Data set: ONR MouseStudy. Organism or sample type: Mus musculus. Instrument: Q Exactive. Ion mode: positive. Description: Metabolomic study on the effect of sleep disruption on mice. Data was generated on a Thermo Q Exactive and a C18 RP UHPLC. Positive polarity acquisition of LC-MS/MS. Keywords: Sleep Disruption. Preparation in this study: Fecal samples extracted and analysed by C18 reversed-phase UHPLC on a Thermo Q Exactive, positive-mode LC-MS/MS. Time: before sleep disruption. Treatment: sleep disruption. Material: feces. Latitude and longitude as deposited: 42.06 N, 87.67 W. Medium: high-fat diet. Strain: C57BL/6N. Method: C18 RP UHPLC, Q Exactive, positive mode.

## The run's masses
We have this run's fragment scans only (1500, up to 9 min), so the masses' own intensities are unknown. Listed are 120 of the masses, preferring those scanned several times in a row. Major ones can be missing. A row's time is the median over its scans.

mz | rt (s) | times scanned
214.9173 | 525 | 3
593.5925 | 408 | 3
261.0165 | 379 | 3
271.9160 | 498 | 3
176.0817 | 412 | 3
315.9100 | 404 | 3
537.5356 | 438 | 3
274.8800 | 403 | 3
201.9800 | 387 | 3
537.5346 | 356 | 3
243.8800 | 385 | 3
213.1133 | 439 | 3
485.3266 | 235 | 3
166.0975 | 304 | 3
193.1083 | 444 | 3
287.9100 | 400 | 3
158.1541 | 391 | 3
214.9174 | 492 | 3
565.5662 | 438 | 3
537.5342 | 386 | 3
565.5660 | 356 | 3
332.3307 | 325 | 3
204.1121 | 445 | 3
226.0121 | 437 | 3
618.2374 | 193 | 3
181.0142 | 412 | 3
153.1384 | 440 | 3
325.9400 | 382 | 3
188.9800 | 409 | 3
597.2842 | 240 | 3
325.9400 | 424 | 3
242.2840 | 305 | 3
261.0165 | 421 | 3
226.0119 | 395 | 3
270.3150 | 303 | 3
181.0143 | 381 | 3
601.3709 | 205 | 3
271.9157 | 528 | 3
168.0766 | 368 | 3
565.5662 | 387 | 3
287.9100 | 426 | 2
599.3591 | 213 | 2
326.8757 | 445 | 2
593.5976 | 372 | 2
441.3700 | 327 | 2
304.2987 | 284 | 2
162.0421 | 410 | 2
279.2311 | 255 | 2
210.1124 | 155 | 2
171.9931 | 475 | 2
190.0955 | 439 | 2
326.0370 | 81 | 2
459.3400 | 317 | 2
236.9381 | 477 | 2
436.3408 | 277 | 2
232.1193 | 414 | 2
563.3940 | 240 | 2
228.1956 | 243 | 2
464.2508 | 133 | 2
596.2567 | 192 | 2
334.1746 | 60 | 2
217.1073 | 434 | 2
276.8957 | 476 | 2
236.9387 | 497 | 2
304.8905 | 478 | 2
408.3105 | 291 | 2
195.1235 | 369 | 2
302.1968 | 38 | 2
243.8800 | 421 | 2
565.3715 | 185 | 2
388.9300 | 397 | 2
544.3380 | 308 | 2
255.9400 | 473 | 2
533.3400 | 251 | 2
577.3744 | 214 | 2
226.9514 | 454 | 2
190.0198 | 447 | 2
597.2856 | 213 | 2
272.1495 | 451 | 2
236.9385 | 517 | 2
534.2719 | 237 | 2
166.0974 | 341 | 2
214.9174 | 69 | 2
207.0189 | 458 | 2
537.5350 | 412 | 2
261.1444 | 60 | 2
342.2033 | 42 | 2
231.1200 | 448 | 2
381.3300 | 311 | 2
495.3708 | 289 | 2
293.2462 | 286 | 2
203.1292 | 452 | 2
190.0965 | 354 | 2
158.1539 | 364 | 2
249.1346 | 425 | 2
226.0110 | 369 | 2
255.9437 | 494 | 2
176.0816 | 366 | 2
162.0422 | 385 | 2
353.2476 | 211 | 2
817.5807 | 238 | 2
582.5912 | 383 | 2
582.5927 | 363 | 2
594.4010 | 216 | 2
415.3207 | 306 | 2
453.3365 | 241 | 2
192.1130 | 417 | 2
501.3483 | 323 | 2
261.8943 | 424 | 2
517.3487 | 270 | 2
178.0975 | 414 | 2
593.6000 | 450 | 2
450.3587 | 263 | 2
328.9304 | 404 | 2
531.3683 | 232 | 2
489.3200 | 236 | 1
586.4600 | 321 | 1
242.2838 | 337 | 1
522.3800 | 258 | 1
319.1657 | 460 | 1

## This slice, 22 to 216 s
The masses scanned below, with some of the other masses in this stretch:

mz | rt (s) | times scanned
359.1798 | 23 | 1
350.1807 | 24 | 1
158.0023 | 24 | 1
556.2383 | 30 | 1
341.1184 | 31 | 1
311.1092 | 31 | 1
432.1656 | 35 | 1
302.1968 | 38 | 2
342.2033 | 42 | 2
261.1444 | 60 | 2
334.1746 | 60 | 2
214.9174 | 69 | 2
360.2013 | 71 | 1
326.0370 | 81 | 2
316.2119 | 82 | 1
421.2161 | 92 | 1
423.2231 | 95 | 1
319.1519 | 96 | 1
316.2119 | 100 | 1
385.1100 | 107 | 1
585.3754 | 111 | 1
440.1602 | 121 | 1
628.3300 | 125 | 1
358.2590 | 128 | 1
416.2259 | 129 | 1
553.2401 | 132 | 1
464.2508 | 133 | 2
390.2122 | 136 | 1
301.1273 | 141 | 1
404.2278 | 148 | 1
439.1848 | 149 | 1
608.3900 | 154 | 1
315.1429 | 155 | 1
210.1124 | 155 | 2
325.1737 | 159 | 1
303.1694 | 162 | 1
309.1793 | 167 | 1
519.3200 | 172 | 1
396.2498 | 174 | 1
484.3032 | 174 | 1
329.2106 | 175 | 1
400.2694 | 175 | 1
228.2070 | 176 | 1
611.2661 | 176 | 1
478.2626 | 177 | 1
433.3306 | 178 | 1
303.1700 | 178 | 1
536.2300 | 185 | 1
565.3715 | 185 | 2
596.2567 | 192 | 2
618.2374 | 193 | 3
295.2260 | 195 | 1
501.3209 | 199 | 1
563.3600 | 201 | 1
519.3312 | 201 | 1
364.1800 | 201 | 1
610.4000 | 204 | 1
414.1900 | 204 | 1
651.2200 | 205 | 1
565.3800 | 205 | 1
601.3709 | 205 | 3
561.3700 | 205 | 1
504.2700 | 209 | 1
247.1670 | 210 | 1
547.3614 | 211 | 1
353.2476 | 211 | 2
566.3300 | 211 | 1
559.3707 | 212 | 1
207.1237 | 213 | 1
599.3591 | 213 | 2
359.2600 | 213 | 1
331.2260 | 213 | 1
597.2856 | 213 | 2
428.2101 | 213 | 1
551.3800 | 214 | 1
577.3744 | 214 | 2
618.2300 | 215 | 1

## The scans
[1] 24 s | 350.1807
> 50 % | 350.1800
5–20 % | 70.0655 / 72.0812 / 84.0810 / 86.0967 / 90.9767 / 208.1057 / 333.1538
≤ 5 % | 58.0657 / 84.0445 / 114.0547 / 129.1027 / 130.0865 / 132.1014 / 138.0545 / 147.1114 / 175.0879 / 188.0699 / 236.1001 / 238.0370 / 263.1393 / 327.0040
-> Precursor loses NH3 to 333.1538. Low-mass fragments fit 129.1027 C6H13N2O+, 114.0547 C5H8NO2+, 86.0967 C5H12N+, 84.0810 C5H10N+, 84.0445 C4H6NO+, 72.0812 C4H10N+, 70.0655 C4H8N+, 58.0657 C3H8N+. Tentative formulas, best first: C14H25N5NaO4+ 0.12. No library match.

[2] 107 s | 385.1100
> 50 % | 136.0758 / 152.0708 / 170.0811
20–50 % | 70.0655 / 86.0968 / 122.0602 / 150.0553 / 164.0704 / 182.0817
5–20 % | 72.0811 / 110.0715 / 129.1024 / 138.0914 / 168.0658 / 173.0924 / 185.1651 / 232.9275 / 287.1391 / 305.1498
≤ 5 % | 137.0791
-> Low-mass fragments fit 86.0968 C5H12N+, 72.0811 C4H10N+, 70.0655 C4H8N+. No confident formula. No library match.

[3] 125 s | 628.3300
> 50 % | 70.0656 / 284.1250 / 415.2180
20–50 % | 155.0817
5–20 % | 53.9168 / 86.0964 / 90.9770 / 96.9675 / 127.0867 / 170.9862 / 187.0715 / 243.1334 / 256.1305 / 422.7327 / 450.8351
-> Ion C27H46N7O10+, likely [M+H]+ of C27H45N7O10; structure open. Class: Carboxylic acids and derivatives.
Assigned peaks: 415.2180: C18H31N4O7+; 243.1334: C11H19N2O4+; 155.0817: C7H11N2O2+; 127.0867: C6H11N2O+; 86.0964: C5H12N+; 70.0656: C4H8N+

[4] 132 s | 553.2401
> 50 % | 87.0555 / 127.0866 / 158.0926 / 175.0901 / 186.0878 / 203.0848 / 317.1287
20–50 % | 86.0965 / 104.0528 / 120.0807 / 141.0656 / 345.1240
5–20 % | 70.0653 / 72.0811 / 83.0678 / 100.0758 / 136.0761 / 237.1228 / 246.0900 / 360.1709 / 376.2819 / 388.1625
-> Low-mass fragments fit 141.0656 C6H9N2O2+, 136.0761 C8H10NO+, 120.0807 C8H10N+, 87.0555 C3H7N2O+, 86.0965 C5H12N+, 72.0811 C4H10N+, 70.0653 C4H8N+. No confident formula. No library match.

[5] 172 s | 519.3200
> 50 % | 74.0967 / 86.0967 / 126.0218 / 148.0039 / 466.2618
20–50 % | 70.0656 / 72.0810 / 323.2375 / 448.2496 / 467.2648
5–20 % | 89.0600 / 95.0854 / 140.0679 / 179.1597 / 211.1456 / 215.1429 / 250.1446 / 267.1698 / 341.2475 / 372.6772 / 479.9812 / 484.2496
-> Low-mass fragments fit 95.0854 C7H11+, 89.0600 C4H9O2+, 86.0967 C5H12N+, 74.0967 C4H12N+, 72.0810 C4H10N+, 70.0656 C4H8N+. Tentative formulas, best first: C32H43N2O4+ 0.17. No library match.

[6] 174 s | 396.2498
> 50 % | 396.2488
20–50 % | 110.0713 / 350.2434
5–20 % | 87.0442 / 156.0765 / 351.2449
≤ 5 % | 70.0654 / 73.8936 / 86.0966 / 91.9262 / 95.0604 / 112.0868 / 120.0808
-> Ion C20H34N3O5+, likely [M+H]+ of C20H33N3O5; structure open. Class: Carboxylic acids and derivatives.
Candidates for C20H33N3O5 [M+H]+, with the chance of each: O=C(O)CCCCCCCCCCCCC(=O)NC(Cc1cnc[nH]1)C(=O)O (in silico) (20%); not listed (80%)
Assigned peaks: 396.2488: C20H34N3O5+ precursor; 350.2434: C19H32N3O3+ (loss of CH2O2); 156.0765: C6H10N3O2+; 120.0808: C8H10N+; 112.0868: C5H10N3+; 110.0713: C5H8N3+; 95.0604: C5H7N2+; 87.0442: C4H7O2+; 86.0966: C5H12N+; 70.0654: C4H8N+

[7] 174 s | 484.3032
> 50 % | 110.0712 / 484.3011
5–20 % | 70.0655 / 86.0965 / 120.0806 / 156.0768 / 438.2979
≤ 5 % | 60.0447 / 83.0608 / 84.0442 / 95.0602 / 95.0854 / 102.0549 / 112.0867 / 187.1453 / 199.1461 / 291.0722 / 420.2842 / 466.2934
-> Ion C24H42N3O7+, likely [M+H]+ of C24H41N3O7; structure open. Class: Carboxylic acids and derivatives.
Candidates for C24H41N3O7 [M+H]+, with the chance of each: CC(CCCCCCCCCC(=O)NC(Cc1cnc[nH]1)C(=O)O)OC1OC(C)C(O)CC1O (in silico) (11%); not listed (89%)
Assigned peaks: 484.3011: C24H42N3O7+ precursor; 466.2934: C24H40N3O6+ (loss of H2O); 438.2979: C23H40N3O5+ (loss of CH2O2); 420.2842: C23H38N3O4+ (loss of CH2O2 + H2O); 187.1453: C9H19N2O2+; 156.0768: C6H10N3O2+; 120.0806: C8H10N+; 112.0867: C5H10N3+; 110.0712: C5H8N3+; 102.0549: C4H8NO2+; 95.0854: C7H11+; 95.0602: C5H7N2+; 86.0965: C5H12N+; 84.0442: C4H6NO+; 83.0608: C4H7N2+; 70.0655: C4H8N+; 60.0447: C2H6NO+

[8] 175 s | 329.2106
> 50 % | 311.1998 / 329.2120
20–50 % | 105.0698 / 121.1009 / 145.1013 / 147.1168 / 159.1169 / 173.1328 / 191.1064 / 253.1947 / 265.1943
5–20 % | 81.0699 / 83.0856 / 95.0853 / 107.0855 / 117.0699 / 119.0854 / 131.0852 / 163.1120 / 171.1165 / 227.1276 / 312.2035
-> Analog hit: Gitoxigenin | CC12CCC(O)CC1CCC1C2CCC2(C)C(C3=CC(=O)OC3)C(O)CC12O | [M+H-H2O]+ | delta -44.0262 | -C2H4O. 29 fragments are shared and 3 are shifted. That gives C21H29O3+. The link is tentative.
Assigned peaks: 329.2120: C21H29O3+ precursor; 311.1998: C21H27O2+ (loss of H2O); 265.1943: C20H25+ (loss of CH2O2 + H2O); 173.1328: C13H17+ (loss of C8H12O3); 171.1165: C13H15+ (loss of C8H14O3); 159.1169: C12H15+ (loss of C9H14O3); 147.1168: C11H15+ (loss of C10H14O3); 145.1013: C11H13+ (loss of C10H16O3); 131.0852: C10H11+ (loss of C11H18O3); 121.1009: C9H13+; 119.0854: C9H11+; 117.0699: C9H9+; 107.0855: C8H11+; 105.0698: C8H9+; 95.0853: C7H11+; 81.0699: C6H9+

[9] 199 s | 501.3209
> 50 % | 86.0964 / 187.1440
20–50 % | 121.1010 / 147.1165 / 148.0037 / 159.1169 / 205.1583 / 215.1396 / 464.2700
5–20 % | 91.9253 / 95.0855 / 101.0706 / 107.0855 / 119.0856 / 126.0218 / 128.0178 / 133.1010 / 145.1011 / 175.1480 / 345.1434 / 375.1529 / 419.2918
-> Low-mass fragments fit 159.1169 C12H15+, 147.1165 C11H15+, 145.1011 C11H13+, 133.1010 C10H13+, 121.1010 C9H13+, 119.0856 C9H11+, 107.0855 C8H11+, 101.0706 C4H9N2O+, 95.0855 C7H11+, 86.0964 C5H12N+. No confident formula. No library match.

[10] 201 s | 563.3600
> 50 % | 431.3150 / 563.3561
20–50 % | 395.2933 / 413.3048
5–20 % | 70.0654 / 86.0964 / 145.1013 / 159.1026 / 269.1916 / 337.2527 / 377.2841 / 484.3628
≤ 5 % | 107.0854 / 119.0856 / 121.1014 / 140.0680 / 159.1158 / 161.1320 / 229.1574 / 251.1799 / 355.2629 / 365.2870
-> Low-mass fragments fit 161.1320 C12H17+, 145.1013 C11H13+, 121.1014 C9H13+, 119.0856 C9H11+, 107.0854 C8H11+, 86.0964 C5H12N+, 70.0654 C4H8N+. No confident formula. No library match.

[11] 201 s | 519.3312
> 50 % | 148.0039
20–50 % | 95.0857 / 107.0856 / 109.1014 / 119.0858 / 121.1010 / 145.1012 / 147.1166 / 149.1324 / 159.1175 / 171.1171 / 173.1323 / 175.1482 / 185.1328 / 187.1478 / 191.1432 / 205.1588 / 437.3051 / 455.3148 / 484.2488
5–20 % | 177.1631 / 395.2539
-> Tentative composition C30H47O7+.
Assigned peaks: 455.3148: C29H43O4+ (loss of CH2O2 + H2O); 437.3051: C29H41O3+; 205.1588: C14H21O+; 191.1432: C13H19O+; 187.1478: C14H19+; 185.1328: C14H17+; 177.1631: C13H21+; 175.1482: C13H19+; 173.1323: C13H17+; 171.1171: C13H15+; 159.1175: C12H15+; 149.1324: C11H17+; 147.1166: C11H15+; 145.1012: C11H13+; 121.1010: C9H13+; 119.0858: C9H11+; 109.1014: C8H13+; 107.0856: C8H11+; 95.0857: C7H11+

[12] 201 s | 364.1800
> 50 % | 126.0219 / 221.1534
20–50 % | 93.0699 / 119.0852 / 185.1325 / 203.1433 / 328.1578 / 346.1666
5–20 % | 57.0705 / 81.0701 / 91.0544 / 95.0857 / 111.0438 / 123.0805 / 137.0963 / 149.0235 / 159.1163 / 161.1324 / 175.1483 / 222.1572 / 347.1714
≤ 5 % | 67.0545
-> A weak lead: FA 14:2;O2 amide of taurine, C16H29NO6S, [M+H]+.
Assigned peaks: 346.1666: C16H28NO5S+ (loss of H2O); 328.1578: C16H26NO4S+ (loss of 2 H2O); 221.1534: C14H21O2+; 203.1433: C14H19O+; 185.1325: C14H17+; 175.1483: C13H19+; 161.1324: C12H17+; 159.1163: C12H15+; 149.0235: C8H5O3+; 137.0963: C9H13O+; 126.0219: C2H8NO3S+; 123.0805: C8H11O+; 119.0852: C9H11+; 111.0438: C6H7O2+; 95.0857: C7H11+; 93.0699: C7H9+; 91.0544: C7H7+; 81.0701: C6H9+; 67.0545: C5H7+; 57.0705: C4H9+

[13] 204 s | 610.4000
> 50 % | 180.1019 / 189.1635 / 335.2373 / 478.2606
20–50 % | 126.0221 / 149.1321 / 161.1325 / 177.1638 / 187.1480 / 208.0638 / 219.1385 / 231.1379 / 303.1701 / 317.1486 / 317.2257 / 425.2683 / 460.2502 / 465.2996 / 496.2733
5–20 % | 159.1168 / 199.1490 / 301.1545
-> Low-mass fragments fit 161.1325 C12H17+, 159.1168 C12H15+, 149.1321 C11H17+. No confident formula. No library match.

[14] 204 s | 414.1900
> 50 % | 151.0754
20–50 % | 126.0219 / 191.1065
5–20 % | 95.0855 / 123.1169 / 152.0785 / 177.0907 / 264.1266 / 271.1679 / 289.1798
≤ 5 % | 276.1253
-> Low-mass fragments fit 123.1169 C9H15+, 95.0855 C7H11+. No confident formula. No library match.

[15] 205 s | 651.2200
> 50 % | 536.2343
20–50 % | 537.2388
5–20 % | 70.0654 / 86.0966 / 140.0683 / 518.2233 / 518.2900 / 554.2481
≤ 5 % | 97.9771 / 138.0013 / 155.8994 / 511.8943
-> Low-mass fragments fit 86.0966 C5H12N+, 70.0654 C4H8N+. No confident formula. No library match.

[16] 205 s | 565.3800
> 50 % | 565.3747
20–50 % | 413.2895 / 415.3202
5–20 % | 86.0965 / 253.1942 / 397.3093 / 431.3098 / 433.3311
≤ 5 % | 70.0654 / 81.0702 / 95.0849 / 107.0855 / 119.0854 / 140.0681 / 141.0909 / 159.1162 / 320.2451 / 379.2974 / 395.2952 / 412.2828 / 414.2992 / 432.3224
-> Low-mass fragments fit 159.1162 C12H15+, 119.0854 C9H11+, 107.0855 C8H11+, 95.0849 C7H11+, 86.0965 C5H12N+, 81.0702 C6H9+, 70.0654 C4H8N+. No confident formula. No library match.

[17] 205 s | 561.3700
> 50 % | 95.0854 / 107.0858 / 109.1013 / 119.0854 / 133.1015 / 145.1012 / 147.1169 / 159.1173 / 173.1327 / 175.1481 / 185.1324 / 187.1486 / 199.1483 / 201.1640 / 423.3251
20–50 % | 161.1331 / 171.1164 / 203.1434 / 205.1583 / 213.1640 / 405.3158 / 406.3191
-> Low-mass fragments fit 173.1327 C13H17+, 171.1164 C13H15+, 161.1331 C12H17+, 159.1173 C12H15+, 147.1169 C11H15+, 145.1012 C11H13+, 133.1015 C10H13+, 119.0854 C9H11+, 109.1013 C8H13+, 107.0858 C8H11+, 95.0854 C7H11+. No confident formula. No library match.

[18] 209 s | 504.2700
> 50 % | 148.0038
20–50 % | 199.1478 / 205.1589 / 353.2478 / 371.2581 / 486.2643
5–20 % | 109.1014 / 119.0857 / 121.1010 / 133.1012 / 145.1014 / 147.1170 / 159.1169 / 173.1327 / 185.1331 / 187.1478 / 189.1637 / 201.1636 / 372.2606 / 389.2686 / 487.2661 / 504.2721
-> Low-mass fragments fit 173.1327 C13H17+, 159.1169 C12H15+, 147.1170 C11H15+, 145.1014 C11H13+, 133.1012 C10H13+, 121.1010 C9H13+, 119.0857 C9H11+, 109.1014 C8H13+. No confident formula. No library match.

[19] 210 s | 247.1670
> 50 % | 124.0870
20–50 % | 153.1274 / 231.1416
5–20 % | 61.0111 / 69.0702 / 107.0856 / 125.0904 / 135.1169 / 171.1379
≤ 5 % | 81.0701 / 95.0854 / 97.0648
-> Tentative composition C12H19N6+. This scan alone may not settle the call.
Assigned peaks: 124.0870: C6H10N3+ (loss of C6H9N3); 107.0856: C8H11+ (loss of C4H8N6); 95.0854: C7H11+ (loss of C5H8N6); 81.0701: C6H9+ (loss of C6H10N6); 69.0702: C5H9+ (loss of C7H10N6)

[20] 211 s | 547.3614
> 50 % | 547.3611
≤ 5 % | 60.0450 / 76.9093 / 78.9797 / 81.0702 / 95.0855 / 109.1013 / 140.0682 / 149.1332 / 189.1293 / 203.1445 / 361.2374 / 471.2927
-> Tentative composition C32H51O7+. This scan alone may not settle the call.
Assigned peaks: 547.3611: C32H51O7+ precursor; 361.2374: C22H33O4+ (loss of C10H18O3); 203.1445: C14H19O+; 149.1332: C11H17+; 109.1013: C8H13+; 95.0855: C7H11+; 81.0702: C6H9+

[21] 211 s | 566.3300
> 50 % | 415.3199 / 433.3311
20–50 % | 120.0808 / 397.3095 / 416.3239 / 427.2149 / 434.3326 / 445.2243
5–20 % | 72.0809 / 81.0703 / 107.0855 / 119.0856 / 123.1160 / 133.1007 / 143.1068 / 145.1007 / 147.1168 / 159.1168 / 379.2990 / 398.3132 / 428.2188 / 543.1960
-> Low-mass fragments fit 159.1168 C12H15+, 147.1168 C11H15+, 145.1007 C11H13+, 133.1007 C10H13+, 120.0808 C8H10N+, 119.0856 C9H11+, 107.0855 C8H11+, 81.0703 C6H9+, 72.0809 C4H10N+. No confident formula. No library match.

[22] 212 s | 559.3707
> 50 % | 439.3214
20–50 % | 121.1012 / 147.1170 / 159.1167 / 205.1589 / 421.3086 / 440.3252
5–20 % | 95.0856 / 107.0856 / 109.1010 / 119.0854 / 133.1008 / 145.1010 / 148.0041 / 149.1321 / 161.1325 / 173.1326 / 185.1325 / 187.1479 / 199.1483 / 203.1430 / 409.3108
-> Low-mass fragments fit 173.1326 C13H17+, 161.1325 C12H17+, 159.1167 C12H15+, 149.1321 C11H17+, 147.1170 C11H15+, 145.1010 C11H13+, 133.1008 C10H13+, 121.1012 C9H13+, 119.0854 C9H11+, 109.1010 C8H13+, 107.0856 C8H11+, 95.0856 C7H11+. No confident formula. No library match.

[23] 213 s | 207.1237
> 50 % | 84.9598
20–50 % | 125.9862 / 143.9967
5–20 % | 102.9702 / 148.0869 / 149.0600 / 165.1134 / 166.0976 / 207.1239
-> Tentative composition C10H15N4O+. The call may need more than this one scan. Some main peaks are unassigned, so the spectrum may be mixed.

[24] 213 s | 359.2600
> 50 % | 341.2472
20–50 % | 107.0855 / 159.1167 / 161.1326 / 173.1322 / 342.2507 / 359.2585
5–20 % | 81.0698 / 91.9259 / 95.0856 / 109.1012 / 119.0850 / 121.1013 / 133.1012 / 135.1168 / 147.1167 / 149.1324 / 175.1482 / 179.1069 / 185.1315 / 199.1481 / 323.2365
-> Tentative composition C23H35O3+. Class: Steroids and steroid derivatives.
Candidates for C23H34O3 [M+H]+, with the chance of each: CC(=CC1CCC2C3CC=C4CC(O)CCC4(C)C3CCC12C)C(=O)O (6%); COC(=O)C=CC1CCC2C3CC=C4CC(O)CCC4(C)C3CCC12C (4%); not listed (90%)
Assigned peaks: 359.2585: C23H35O3+ precursor; 341.2472: C23H33O2+ (loss of H2O); 323.2365: C23H31O+ (loss of 2 H2O); 199.1481: C15H19+ (loss of C8H16O3); 185.1315: C14H17+ (loss of C9H18O3); 179.1069: C11H15O2+ (loss of C12H20O); 175.1482: C13H19+ (loss of C10H16O3); 173.1322: C13H17+ (loss of C10H18O3); 161.1326: C12H17+ (loss of C11H18O3); 159.1167: C12H15+; 149.1324: C11H17+; 147.1167: C11H15+; 135.1168: C10H15+; 133.1012: C10H13+; 121.1013: C9H13+; 119.0850: C9H11+; 109.1012: C8H13+; 107.0855: C8H11+; 95.0856: C7H11+; 81.0698: C6H9+

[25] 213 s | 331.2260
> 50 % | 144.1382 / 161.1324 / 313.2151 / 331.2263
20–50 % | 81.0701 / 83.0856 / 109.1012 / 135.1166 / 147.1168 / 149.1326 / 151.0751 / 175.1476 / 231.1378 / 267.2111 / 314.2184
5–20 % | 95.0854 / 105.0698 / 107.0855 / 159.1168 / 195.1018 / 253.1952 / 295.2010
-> Ion C21H31O3+, likely [M+H]+ of C21H30O3; structure open.
Assigned peaks: 331.2263: C21H31O3+ precursor; 313.2151: C21H29O2+ (loss of H2O); 267.2111: C20H27+ (loss of CH2O2 + H2O); 253.1952: C19H25+ (loss of C2H6O3); 231.1378: C15H19O2+ (loss of C6H12O); 195.1018: C11H15O3+ (loss of C10H16); 175.1476: C13H19+ (loss of C8H12O3); 161.1324: C12H17+ (loss of C9H14O3); 159.1168: C12H15+ (loss of C9H16O3); 151.0751: C9H11O2+ (loss of C12H20O); 149.1326: C11H17+ (loss of C10H14O3); 147.1168: C11H15+ (loss of C10H16O3); 135.1166: C10H15+ (loss of C11H16O3); 109.1012: C8H13+; 107.0855: C8H11+; 105.0698: C8H9+; 95.0854: C7H11+; 83.0856: C6H11+; 81.0701: C6H9+

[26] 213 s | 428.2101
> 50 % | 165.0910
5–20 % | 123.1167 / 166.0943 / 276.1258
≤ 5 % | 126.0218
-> Ion C21H34NO6S+, likely [M+H]+ of C21H33NO6S; structure open.
Candidates for C21H33NO6S [M+H]+, with the chance of each: Cc1c(C)c2c(c(C)c1O)CCC(C)(CCCC(C)C(=O)NCCS(=O)(=O)O)O2 (in silico) (23%); not listed (77%)
Assigned peaks: 276.1258: C12H22NO4S+ (loss of C9H12O2); 165.0910: C10H13O2+; 126.0218: C2H8NO3S+; 123.1167: C9H15+

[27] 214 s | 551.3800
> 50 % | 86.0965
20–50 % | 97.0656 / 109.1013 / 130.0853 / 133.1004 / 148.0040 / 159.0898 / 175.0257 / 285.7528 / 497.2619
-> Low-mass fragments fit 109.1013 C8H13+, 97.0656 C6H9O+, 86.0965 C5H12N+. No confident formula. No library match.

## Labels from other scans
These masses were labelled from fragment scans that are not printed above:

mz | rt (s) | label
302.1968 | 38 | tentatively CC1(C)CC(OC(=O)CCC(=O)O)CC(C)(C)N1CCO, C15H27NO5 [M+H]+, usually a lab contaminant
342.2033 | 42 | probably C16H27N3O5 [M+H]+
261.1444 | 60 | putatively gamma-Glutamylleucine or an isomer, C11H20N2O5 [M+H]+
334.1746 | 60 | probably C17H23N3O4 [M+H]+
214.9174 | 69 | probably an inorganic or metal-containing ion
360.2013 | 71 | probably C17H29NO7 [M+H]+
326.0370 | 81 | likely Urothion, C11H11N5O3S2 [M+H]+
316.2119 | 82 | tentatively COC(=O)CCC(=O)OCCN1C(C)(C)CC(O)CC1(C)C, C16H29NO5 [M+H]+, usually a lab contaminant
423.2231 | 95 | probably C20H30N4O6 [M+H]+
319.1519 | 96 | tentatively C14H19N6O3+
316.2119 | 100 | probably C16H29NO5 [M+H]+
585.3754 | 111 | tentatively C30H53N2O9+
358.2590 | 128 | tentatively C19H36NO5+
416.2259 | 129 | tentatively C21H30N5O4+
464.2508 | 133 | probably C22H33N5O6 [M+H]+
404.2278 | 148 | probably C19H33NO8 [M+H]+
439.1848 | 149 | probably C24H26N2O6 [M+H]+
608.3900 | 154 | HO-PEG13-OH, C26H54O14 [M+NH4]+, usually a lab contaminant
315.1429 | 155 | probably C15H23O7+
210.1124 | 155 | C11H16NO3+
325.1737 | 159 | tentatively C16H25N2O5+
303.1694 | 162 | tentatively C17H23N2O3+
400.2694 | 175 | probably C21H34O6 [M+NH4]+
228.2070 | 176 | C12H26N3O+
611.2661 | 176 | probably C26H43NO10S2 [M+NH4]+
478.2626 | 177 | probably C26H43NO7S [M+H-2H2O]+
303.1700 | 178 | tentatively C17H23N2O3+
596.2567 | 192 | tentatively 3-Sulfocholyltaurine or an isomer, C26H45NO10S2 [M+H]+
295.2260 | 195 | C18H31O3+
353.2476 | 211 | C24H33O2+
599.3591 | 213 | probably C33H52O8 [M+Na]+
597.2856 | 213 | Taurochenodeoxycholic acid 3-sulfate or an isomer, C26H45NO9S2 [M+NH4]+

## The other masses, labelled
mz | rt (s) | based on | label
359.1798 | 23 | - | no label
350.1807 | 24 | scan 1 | no label
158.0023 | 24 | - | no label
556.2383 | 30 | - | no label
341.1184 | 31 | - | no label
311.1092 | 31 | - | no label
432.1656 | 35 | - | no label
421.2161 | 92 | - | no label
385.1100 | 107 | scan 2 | no label
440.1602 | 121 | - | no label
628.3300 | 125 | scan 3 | probably C27H45N7O10 [M+H]+
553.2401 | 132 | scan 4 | no label
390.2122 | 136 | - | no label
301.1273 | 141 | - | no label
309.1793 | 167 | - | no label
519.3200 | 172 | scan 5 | no label
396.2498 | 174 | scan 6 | probably C20H33N3O5 [M+H]+
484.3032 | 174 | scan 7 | probably C24H41N3O7 [M+H]+
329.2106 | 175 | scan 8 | C21H29O3+
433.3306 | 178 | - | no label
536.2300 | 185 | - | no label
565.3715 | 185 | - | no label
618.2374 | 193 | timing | probably [M+Na]+ of the molecule that gives 596.2567 (tentatively 3-Sulfocholyltaurine or an isomer)
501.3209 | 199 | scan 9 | no label
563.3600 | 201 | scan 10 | no label
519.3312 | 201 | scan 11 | tentatively C30H47O7+
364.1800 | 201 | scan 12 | tentatively FA 14:2;O2 amide of taurine, C16H29NO6S [M+H]+
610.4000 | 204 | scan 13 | no label
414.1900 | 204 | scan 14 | no label
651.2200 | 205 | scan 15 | no label
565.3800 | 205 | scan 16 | no label
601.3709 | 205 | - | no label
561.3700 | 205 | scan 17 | no label
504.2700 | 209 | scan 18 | no label
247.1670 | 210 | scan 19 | tentatively C12H19N6+
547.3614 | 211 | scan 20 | tentatively C32H51O7+
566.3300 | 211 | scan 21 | no label
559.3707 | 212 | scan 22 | no label
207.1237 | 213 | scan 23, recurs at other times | tentatively C10H15N4O+ (the spectrum may be mixed) (perhaps background, or a peak's tail)
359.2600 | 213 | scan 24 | tentatively C23H35O3+
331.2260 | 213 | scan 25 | probably C21H30O3 [M+H]+
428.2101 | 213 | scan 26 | probably C21H33NO6S [M+H]+
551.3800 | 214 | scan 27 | no label
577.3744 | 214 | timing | probably [M+H]+ of the molecule that gives 599.3591 (C33H52O8)
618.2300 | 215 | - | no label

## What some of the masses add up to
- At 192 s, 2 masses probably come from one molecule, tentatively 3-Sulfocholyltaurine or an isomer (C26H45NO10S2): 596.2567 [M+H]+ and 618.2374 [M+Na]+.
- At 213 s, 2 masses probably come from one molecule, C33H52O8: 599.3591 [M+Na]+ and 577.3744 [M+H]+.